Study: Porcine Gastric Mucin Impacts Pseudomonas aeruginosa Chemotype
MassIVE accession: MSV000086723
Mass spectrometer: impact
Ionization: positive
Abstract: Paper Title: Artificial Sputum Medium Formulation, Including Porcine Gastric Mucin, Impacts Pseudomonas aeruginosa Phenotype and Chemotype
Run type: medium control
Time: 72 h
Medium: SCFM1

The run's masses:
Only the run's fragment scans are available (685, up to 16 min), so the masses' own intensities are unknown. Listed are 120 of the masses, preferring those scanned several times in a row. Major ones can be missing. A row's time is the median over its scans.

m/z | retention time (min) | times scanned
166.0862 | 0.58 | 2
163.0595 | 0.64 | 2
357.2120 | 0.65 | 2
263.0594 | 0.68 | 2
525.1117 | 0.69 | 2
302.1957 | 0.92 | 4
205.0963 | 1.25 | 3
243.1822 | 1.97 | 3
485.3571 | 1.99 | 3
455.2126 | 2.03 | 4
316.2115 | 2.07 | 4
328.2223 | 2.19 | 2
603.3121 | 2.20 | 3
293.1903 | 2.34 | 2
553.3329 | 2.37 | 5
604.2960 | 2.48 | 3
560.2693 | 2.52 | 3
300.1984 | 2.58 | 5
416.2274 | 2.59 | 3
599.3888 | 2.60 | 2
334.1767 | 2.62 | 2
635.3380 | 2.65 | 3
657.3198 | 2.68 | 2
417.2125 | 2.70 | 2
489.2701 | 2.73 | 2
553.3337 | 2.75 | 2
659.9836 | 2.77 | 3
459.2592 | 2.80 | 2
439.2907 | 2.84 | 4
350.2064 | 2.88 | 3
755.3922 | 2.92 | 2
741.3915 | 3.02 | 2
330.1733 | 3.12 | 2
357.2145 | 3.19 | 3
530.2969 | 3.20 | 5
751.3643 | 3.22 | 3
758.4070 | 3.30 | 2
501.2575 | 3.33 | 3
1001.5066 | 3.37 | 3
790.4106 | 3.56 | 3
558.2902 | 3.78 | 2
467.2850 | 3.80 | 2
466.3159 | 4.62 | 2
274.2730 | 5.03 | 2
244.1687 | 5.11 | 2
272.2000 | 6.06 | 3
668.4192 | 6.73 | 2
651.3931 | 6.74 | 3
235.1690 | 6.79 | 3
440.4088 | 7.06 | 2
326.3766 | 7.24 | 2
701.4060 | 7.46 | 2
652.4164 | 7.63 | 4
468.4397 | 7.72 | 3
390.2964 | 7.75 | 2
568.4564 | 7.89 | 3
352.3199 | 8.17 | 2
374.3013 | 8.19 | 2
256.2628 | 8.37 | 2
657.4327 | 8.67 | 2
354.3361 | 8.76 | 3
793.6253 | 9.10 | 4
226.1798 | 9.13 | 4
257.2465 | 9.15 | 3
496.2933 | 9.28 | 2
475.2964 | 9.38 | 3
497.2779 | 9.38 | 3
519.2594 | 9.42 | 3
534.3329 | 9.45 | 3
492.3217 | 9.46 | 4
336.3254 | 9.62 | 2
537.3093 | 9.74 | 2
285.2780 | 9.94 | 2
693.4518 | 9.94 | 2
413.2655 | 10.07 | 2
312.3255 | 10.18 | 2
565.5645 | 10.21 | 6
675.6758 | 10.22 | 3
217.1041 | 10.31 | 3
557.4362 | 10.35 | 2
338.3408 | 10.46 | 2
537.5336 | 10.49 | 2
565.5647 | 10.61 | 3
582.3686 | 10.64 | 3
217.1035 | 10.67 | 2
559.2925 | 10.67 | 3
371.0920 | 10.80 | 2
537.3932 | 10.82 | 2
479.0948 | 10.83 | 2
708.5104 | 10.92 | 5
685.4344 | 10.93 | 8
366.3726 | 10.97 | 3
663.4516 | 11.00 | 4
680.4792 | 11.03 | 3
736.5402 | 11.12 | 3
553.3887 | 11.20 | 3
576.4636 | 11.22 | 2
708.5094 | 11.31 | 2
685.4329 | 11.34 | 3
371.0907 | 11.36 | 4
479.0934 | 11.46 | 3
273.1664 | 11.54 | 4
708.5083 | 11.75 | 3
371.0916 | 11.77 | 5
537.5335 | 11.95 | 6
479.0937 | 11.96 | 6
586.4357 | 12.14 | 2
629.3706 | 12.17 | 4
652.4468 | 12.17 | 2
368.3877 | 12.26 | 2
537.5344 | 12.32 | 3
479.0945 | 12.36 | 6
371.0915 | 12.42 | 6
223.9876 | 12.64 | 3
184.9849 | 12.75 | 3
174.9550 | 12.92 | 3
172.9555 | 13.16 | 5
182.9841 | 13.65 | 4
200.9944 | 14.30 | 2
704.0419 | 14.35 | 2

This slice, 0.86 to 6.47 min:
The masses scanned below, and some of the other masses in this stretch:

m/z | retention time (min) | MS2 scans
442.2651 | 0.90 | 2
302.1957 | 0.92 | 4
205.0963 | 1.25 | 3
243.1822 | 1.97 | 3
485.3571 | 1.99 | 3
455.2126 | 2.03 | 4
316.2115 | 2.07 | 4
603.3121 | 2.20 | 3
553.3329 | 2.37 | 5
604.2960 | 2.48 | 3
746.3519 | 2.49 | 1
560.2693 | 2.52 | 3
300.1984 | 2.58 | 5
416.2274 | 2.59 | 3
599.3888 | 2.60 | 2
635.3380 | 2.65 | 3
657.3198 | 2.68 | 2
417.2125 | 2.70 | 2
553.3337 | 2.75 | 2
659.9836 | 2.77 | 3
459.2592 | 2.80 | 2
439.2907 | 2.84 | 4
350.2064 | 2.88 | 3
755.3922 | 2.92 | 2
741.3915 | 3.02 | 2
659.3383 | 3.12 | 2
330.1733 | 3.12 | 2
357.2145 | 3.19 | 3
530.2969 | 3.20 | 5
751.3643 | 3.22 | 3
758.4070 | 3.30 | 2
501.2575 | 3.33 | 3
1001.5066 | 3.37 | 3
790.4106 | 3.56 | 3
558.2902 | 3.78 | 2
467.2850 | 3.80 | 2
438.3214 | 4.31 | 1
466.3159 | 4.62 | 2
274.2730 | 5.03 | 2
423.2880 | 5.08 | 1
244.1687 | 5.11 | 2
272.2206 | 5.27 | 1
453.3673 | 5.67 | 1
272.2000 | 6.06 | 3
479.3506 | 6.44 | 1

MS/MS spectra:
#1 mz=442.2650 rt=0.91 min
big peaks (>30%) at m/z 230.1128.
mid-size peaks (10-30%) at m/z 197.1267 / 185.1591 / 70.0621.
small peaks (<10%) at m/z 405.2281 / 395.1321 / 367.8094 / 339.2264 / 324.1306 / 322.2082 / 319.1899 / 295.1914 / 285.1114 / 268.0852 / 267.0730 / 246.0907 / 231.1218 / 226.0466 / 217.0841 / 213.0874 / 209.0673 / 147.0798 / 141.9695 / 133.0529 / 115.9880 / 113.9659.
Ion formula probably C20H36N5O6+. Estimated probability 0.60.
Peaks:
  339.2264: C18H31N2O4+
  295.1914: C18H23N4+
  230.1128: C9H16N3O4+
  217.0841: C13H13O3+
  197.1267: C10H17N2O2+
  147.0798: C10H11O+

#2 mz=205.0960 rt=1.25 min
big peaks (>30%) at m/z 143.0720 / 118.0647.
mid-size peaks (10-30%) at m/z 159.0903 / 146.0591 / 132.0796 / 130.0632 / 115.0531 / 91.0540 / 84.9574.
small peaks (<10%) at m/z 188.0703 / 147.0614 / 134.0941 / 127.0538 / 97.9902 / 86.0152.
Level 3: C11H12N2O2 | [M+H]+ | Tryptophan or isomer | c1(CC(N)C(=O)O)c[nH]c2ccccc12. Compound class: Indoles and derivatives.
Peaks:
  146.0591: C9H8NO+ loss of C2H5NO
  143.0720: C10H9N+•
  132.0796: C9H10N+ loss of C2H3NO2
  118.0647: C8H8N+ loss of C3H5NO2
  115.0531: C9H7+ loss of C2H6N2O2
  91.0540: C7H7+

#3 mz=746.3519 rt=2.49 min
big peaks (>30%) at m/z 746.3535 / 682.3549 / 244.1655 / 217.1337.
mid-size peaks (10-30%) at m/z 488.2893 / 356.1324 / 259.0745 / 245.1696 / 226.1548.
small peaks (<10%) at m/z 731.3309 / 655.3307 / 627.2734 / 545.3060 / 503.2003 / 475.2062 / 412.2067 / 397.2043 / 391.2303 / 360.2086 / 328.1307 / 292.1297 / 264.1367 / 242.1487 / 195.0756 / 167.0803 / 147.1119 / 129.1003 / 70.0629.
Ion C35H52N7O9S+, likely [M+H]+ of C35H51N7O9S; structure open. Estimated probability 0.92. Likely class: Polypeptides.
Peaks:
  746.3535: C35H52N7O9S+ precursor
  503.2003: C25H31N2O9+
  360.2086: C20H30N3OS+
  242.1487: C11H20N3O3+
  195.0756: C9H11N2O3+
  167.0803: C8H11N2O2+
  147.1119: C6H15N2O2+
Structure candidates for C35H51N7O9S [M+H]+, most likely first:
  CS(=O)CCC(NC(=O)C1CCC(=O)N1)C(=O)N1CCCC1C(=O)NC(Cc1ccccc1)C(=O)N1CCCC1C(=O)NC(CCCCN)C(=O)O (in silico), p=0.20
  other, p=0.80

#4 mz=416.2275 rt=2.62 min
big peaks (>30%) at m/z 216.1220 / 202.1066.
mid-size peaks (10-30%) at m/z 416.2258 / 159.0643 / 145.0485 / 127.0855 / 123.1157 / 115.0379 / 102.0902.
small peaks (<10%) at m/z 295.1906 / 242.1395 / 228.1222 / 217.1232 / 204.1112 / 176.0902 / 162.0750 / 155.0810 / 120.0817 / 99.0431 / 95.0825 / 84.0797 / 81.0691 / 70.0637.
Ion C20H34NO8+, likely [M+H]+ of C20H33NO8; structure open. Estimated probability 0.92.
Peaks:
  416.2258: C20H34NO8+ precursor
  228.1222: C11H18NO4+
  216.1220: C10H18NO4+
  202.1066: C9H16NO4+
  176.0902: C7H14NO4+
  162.0750: C6H12NO4+
  159.0643: C7H11O4+
  145.0485: C6H9O4+
  123.1157: C9H15+
  115.0379: C5H7O3+
  102.0902: C5H12NO+
  99.0431: C5H7O2+
  84.0797: C5H10N+
  81.0691: C6H9+
Structure candidates for C20H33NO8 [M+H]+, most likely first:
  COC(=O)CCC(=O)OC1CC(C)(C)N(CCOC(=O)CCC(=O)O)C(C)(C)C1 (in silico), p=0.21
  other, p=0.79

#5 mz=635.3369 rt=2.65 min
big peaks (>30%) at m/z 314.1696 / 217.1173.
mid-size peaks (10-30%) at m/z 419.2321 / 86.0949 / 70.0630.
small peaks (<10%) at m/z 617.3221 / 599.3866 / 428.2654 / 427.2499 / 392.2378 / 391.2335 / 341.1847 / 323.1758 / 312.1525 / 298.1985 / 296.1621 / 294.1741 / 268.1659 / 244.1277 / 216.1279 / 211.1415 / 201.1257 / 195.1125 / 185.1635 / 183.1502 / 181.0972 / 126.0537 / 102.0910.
Ion C30H47N6O9+, likely [M+H]+ of C30H46N6O9; structure open. Estimated probability 0.91.
Peaks:
  427.2499: C15H35N6O8+
  314.1696: C14H24N3O5+
  296.1621: C19H22NO2+
  217.1173: C9H17N2O4+
  195.1125: C10H15N2O2+
  126.0537: C6H8NO2+
Structure candidates for C30H46N6O9 [M+H]+, most likely first:
  CC(C)CC(NC(=O)C1CCCN1C(=O)C1CCC(=O)N1)C(=O)N1CCCC1C(=O)N1CCCC1C(=O)NC(C(=O)O)C(C)O (in silico), p=0.13
  CCC(C)C(NC(=O)C1CCCN1C(=O)C1CCC(=O)N1)C(=O)N1CCCC1C(=O)N1CCCC1C(=O)NC(C(=O)O)C(C)O (in silico), p=0.03
  other, p=0.84

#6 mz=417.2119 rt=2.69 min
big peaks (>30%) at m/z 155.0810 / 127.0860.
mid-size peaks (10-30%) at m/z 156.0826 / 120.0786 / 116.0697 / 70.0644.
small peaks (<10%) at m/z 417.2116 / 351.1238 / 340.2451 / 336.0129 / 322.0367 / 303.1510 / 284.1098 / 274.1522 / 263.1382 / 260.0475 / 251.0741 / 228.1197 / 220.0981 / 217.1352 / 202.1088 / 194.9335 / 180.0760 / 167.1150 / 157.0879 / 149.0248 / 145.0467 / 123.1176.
Ion C21H29N4O5+, likely [M+H]+ of C21H28N4O5; structure open. Estimated probability 0.96. Likely class: Polypeptides.
Peaks:
  417.2116: C21H29N4O5+ precursor
  274.1522: C15H20N3O2+
  263.1382: C14H19N2O3+
  155.0810: C7H11N2O2+
  127.0860: C6H11N2O+
  116.0697: C5H10NO2+
  70.0644: C4H8N+
Structure candidates for C21H28N4O5 [M+H]+, most likely first:
  NCC(=O)N1CCCC1C(=O)NC(Cc1ccccc1)C(=O)N1CCCC1C(=O)O (in silico), p=0.21
  other, p=0.79

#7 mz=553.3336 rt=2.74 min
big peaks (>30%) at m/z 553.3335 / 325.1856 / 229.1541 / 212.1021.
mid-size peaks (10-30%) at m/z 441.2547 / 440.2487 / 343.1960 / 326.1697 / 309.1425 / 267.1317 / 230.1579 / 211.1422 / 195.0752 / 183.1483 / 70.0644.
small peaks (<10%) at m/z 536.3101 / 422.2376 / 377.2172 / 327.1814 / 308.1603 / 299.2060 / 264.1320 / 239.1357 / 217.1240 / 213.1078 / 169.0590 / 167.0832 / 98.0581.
Ion C26H45N6O7+, likely [M+H]+ of C26H44N6O7; structure open. Estimated probability 0.97.
Peaks:
  553.3335: C26H45N6O7+ precursor
  440.2487: C20H34N5O6+
  422.2376: C20H32N5O5+
  377.2172: C19H29N4O4+
  343.1960: C15H27N4O5+
  326.1697: C15H24N3O5+
  325.1856: C15H25N4O4+
  309.1425: C15H21N2O5+
  267.1317: C13H19N2O4+
  229.1541: C11H21N2O3+
  212.1021: C9H14N3O3+
  211.1422: C11H19N2O2+
  195.0752: C9H11N2O3+
  183.1483: C10H19N2O+
  70.0644: C4H8N+

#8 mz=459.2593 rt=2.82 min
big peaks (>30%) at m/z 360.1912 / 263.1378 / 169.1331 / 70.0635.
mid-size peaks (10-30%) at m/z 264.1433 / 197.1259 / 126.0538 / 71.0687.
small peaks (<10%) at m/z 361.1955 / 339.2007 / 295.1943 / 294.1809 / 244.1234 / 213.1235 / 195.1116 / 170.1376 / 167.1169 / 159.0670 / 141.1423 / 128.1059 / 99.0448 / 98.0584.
Ion C24H35N4O5+, likely [M+H]+ of C24H34N4O5; structure open. Estimated probability 0.97. Likely class: Polypeptides.
Peaks:
  263.1378: C14H19N2O3+
  195.1116: C10H15N2O2+
  169.1331: C9H17N2O+
  167.1169: C9H15N2O+
  126.0538: C6H8NO2+
Structure candidates for C24H34N4O5 [M+H]+, most likely first:
  CC(C)C(N)C(=O)N1CCCC1C(=O)N1CCCC1C(=O)NC(Cc1ccccc1)C(=O)O (in silico), p=0.22
  other, p=0.78

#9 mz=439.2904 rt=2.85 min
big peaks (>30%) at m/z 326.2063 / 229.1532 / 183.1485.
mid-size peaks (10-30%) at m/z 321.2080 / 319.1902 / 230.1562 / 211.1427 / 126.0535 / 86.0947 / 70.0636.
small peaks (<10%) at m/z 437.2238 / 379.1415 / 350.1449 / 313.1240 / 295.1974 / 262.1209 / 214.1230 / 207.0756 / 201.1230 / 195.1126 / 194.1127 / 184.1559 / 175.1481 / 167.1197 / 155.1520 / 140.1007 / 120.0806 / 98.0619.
Ion C22H39N4O5+, likely [M+H]+ of C22H38N4O5; structure open. Estimated probability 0.96. Likely class: Polypeptides.
Peaks:
  326.2063: C16H28N3O4+
  229.1532: C11H21N2O3+
  211.1427: C11H19N2O2+
  195.1126: C10H15N2O2+
  183.1485: C10H19N2O+
  126.0535: C6H8NO2+
Structure candidates for C22H38N4O5 [M+H]+, most likely first:
  CC(C)CC(N)C(=O)N1CCCC1C(=O)N1CCCC1C(=O)NC(CC(C)C)C(=O)O, p=0.13
  CCC(C)C(N)C(=O)N1CCCC1C(=O)N1CCCC1C(=O)NC(CC(C)C)C(=O)O (in silico), p=0.06
  CCC(C)C(N)C(=O)N1CCCC1C(=O)N1CCCC1C(=O)NC(C(=O)O)C(C)CC (in silico), p=0.05
  CCC(C)C(NC(=O)C1CCCN1C(=O)C1CCCN1C(=O)C(N)CC(C)C)C(=O)O (in silico), p=0.04
  other, p=0.72

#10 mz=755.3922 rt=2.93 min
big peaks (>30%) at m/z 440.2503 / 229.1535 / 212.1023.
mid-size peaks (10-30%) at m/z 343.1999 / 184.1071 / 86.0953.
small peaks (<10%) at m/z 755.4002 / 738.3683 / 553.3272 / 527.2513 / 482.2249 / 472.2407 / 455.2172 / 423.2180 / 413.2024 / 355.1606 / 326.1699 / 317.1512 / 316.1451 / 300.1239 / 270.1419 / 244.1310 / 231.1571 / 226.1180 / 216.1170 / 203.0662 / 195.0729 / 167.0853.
Ion C33H55N8O12+, likely [M+H]+ of C33H54N8O12; structure open. Estimated probability 0.91.
Peaks:
  553.3272: C21H45N8O9+
  472.2407: C25H34N3O6+
  343.1999: C20H27N2O3+
  244.1310: C15H18NO2+
  229.1535: C11H21N2O3+
  226.1180: C10H16N3O3+
  212.1023: C9H14N3O3+
  184.1071: C8H14N3O2+
  167.0853: C13H11+
  86.0953: C5H12N+

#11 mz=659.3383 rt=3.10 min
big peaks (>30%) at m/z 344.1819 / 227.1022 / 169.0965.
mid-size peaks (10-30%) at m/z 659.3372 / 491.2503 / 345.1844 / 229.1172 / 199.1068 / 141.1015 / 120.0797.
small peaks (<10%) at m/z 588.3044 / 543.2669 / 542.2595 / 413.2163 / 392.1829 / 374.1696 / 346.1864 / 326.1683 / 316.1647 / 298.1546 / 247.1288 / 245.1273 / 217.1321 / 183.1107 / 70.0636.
Ion C32H47N6O9+, likely [M+H]+ of C32H46N6O9; structure open. Estimated probability 1.00. Likely class: Carboxylic acids and derivatives.
Peaks:
  659.3372: C32H47N6O9+ precursor
  491.2503: C29H35N2O5+
  316.1647: C17H22N3O3+
  247.1288: C11H15N6O+
  245.1273: C14H17N2O2+
  229.1172: C10H17N2O4+
  217.1321: C13H17N2O+
  199.1068: C9H15N2O3+
  169.0965: C8H13N2O2+
  141.1015: C7H13N2O+
  120.0797: C8H10N+
Structure candidates for C32H46N6O9 [M+H]+, most likely first:
  CC(N)C(=O)N1CCCC1C(=O)NC(Cc1ccccc1)C(=O)N1CCCC1C(=O)NC(CCC(=O)O)C(=O)NC(C(=O)O)C(C)C (in silico), p=0.23
  other, p=0.77

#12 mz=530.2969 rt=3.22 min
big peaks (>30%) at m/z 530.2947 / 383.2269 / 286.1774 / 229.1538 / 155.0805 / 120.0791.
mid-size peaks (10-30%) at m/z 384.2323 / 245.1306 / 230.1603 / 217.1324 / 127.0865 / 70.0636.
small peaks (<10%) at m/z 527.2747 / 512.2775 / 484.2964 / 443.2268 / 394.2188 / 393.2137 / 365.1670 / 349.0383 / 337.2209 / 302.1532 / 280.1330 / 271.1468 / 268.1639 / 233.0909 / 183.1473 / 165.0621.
Ion C27H40N5O6+, likely [M+H]+ of C27H39N5O6; structure open. Estimated probability 0.97. Likely class: Polypeptides.
Peaks:
  530.2947: C27H40N5O6+ precursor
  443.2268: C23H31N4O5+ loss of C4H9NO
  383.2269: C18H31N4O5+
  337.2209: C17H29N4O3+
  271.1468: C21H19+
  268.1639: C13H22N3O3+
  245.1306: C19H17+
  233.0909: C12H13N2O3+
  230.1603: C9H20N5O2+
  229.1538: C11H21N2O3+
  217.1324: C13H17N2O+
  183.1473: C10H19N2O+
  155.0805: C7H11N2O2+
  127.0865: C6H11N2O+
  120.0791: C8H10N+

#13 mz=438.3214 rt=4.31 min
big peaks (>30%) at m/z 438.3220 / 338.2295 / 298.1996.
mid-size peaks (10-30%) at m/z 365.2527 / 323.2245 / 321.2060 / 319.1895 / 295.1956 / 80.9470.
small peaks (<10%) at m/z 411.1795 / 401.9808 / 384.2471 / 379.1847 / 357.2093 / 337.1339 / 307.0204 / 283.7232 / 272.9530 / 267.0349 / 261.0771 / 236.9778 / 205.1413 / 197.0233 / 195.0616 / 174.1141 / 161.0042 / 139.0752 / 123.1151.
By mass alone: 139.0752 C8H11O2+. Tentative formulas, best first: C25H44NO5+, score 0.40.

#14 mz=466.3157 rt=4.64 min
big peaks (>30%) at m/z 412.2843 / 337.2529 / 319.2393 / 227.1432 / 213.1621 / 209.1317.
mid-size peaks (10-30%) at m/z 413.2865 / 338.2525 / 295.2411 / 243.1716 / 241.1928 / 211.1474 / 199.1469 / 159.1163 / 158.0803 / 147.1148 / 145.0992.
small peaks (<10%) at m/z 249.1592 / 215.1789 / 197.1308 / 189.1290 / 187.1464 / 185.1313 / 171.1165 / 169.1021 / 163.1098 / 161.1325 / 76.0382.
[M+H]+ of C26H43NO6, probably glycocholic acid, CC(CCC(=O)NCC(=O)O)C1CCC2C3C(O)CC4CC(O)CCC4(C)C3CC(O)C12C.

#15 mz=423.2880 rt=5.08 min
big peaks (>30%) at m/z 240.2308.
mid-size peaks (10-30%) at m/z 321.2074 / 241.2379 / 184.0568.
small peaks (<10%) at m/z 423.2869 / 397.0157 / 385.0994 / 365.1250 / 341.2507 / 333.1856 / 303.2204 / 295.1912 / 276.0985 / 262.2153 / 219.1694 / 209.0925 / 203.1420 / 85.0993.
[M+H]+ of C20H42N2O5S; a weak lead is CCCCCCCCCCCC(=O)NCCC[N+](C)(C)CC(O)CS(=O)(=O)[O-] or something close to it. Estimated probability 0.66.
Peaks:
  423.2869: C20H43N2O5S+ precursor
  321.2074: C16H33O4S+
  295.1912: C14H31O4S+
  262.2153: C17H28NO+
  240.2308: C15H30NO+
  219.1694: C10H23N2O3+
  203.1420: C14H19O+

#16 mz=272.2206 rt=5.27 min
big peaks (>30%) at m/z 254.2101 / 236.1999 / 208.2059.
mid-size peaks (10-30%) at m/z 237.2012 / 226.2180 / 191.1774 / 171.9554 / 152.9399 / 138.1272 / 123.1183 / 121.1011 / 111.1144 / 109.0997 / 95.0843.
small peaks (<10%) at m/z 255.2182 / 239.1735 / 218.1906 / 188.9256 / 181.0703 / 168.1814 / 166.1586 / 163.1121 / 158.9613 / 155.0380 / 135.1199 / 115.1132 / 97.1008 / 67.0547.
Ion formula C15H30NO3+; adduct and structure open. Estimated probability 1.00.
Peaks:
  254.2101: C15H28NO2+ loss of H2O
  236.1999: C15H26NO+ loss of 2 H2O
  191.1774: C14H23+
  166.1586: C11H20N+
  138.1272: C9H16N+
  121.1011: C9H13+
  109.0997: C8H13+
  97.1008: C7H13+
  95.0843: C7H11+
  67.0547: C5H7+

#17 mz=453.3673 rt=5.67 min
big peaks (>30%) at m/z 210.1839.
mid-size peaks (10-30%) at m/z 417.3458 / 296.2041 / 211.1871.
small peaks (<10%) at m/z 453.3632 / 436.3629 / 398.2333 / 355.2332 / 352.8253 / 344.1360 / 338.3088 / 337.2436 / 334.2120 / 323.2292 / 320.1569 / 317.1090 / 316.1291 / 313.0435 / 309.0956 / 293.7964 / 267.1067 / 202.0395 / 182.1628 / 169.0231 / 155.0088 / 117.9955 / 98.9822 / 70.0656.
Ion formula probably C26H49N2O4+. Estimated probability 0.53.
Peaks:
  453.3632: C26H49N2O4+ precursor
  417.3458: C26H45N2O2+ loss of 2 H2O
  210.1839: C13H24NO+
  70.0656: C4H8N+

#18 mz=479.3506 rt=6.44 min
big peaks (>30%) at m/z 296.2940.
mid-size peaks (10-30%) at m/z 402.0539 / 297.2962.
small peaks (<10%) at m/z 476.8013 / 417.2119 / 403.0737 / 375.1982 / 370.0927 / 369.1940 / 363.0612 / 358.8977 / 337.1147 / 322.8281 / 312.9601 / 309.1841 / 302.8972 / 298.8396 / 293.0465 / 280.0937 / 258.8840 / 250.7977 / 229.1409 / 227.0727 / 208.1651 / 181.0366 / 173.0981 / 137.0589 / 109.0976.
Ion formula probably C24H51N2O5S+. Estimated probability 0.65.
Peaks:
  296.2940: C19H38NO+
Structure candidates, most likely first:
  CCCCCCCCCCCCCCCC(=O)NCCC[N+](C)(C)CC(O)CS(=O)(=O)[O-] as [M+H]+, p=0.38
  CCCCCCCCCCCCCCCC(=O)NCCC[N+](C)(C)CCCOS(=O)(=O)O as [M]+, p=0.04
  other, p=0.58

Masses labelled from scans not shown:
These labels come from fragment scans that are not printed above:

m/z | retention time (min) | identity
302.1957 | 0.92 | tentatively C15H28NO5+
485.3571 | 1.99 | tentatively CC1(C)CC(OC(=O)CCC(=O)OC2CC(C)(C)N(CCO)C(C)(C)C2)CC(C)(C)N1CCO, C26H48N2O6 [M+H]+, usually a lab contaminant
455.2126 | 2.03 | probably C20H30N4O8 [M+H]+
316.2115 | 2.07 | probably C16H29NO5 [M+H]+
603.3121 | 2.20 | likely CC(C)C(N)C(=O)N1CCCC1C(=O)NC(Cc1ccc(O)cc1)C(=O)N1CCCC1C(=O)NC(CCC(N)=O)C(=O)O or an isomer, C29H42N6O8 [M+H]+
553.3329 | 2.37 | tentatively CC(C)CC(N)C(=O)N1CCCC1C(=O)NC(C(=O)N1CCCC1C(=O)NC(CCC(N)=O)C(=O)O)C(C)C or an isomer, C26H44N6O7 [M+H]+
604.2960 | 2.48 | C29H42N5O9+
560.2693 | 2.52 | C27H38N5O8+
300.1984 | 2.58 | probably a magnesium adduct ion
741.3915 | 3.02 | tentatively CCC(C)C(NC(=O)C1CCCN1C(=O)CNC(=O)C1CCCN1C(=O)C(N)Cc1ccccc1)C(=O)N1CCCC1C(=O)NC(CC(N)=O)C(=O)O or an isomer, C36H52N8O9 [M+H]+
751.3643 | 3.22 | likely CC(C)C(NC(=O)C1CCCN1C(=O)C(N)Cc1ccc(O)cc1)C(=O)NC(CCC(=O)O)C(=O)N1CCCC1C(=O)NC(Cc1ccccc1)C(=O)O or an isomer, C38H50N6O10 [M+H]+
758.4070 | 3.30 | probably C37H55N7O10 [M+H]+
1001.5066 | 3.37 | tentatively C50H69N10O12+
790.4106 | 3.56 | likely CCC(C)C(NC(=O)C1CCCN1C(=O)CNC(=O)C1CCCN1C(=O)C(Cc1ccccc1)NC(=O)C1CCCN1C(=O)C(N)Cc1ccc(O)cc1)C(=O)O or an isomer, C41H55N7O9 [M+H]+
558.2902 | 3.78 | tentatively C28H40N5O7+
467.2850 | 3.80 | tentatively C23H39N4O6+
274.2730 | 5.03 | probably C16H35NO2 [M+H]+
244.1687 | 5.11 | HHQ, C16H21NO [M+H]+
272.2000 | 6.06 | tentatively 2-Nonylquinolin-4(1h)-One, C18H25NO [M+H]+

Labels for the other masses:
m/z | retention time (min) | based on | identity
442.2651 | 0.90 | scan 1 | tentatively C20H36N5O6+
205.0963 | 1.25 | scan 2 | tentatively Tryptophan or an isomer, C11H12N2O2 [M+H]+
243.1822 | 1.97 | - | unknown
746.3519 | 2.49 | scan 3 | probably C35H51N7O9S [M+H]+
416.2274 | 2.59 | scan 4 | probably C20H33NO8 [M+H]+
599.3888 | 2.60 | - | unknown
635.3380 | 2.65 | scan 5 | probably C30H46N6O9 [M+H]+
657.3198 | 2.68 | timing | probably [M+Na]+ of the molecule that gives 635.3380 (C30H46N6O9)
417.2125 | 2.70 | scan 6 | probably C21H28N4O5 [M+H]+
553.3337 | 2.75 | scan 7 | probably C26H44N6O7 [M+H]+
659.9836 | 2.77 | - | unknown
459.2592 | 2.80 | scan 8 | probably C24H34N4O5 [M+H]+
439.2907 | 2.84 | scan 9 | probably C22H38N4O5 [M+H]+
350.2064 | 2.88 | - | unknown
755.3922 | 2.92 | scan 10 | probably C33H54N8O12 [M+H]+
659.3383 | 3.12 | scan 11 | probably C32H46N6O9 [M+H]+
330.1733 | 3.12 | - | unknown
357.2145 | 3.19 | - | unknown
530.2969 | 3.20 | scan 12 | probably C27H39N5O6 [M+H]+
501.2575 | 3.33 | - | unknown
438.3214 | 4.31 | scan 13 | unknown
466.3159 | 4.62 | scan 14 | likely glycocholic acid, C26H43NO6 [M+H]+
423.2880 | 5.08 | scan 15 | tentatively CCCCCCCCCCCC(=O)NCCC[N+](C)(C)CC(O)CS(=O)(=O)[O-] or an isomer, C20H42N2O5S [M+H]+, usually a lab contaminant
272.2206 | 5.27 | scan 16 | C15H30NO3+
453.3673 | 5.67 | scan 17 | tentatively C26H49N2O4+
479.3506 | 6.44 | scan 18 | tentatively C24H51N2O5S+

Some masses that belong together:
- At 2.65 min, 2 masses probably come from one molecule, C30H46N6O9: 635.3380 [M+H]+ and 657.3198 [M+Na]+.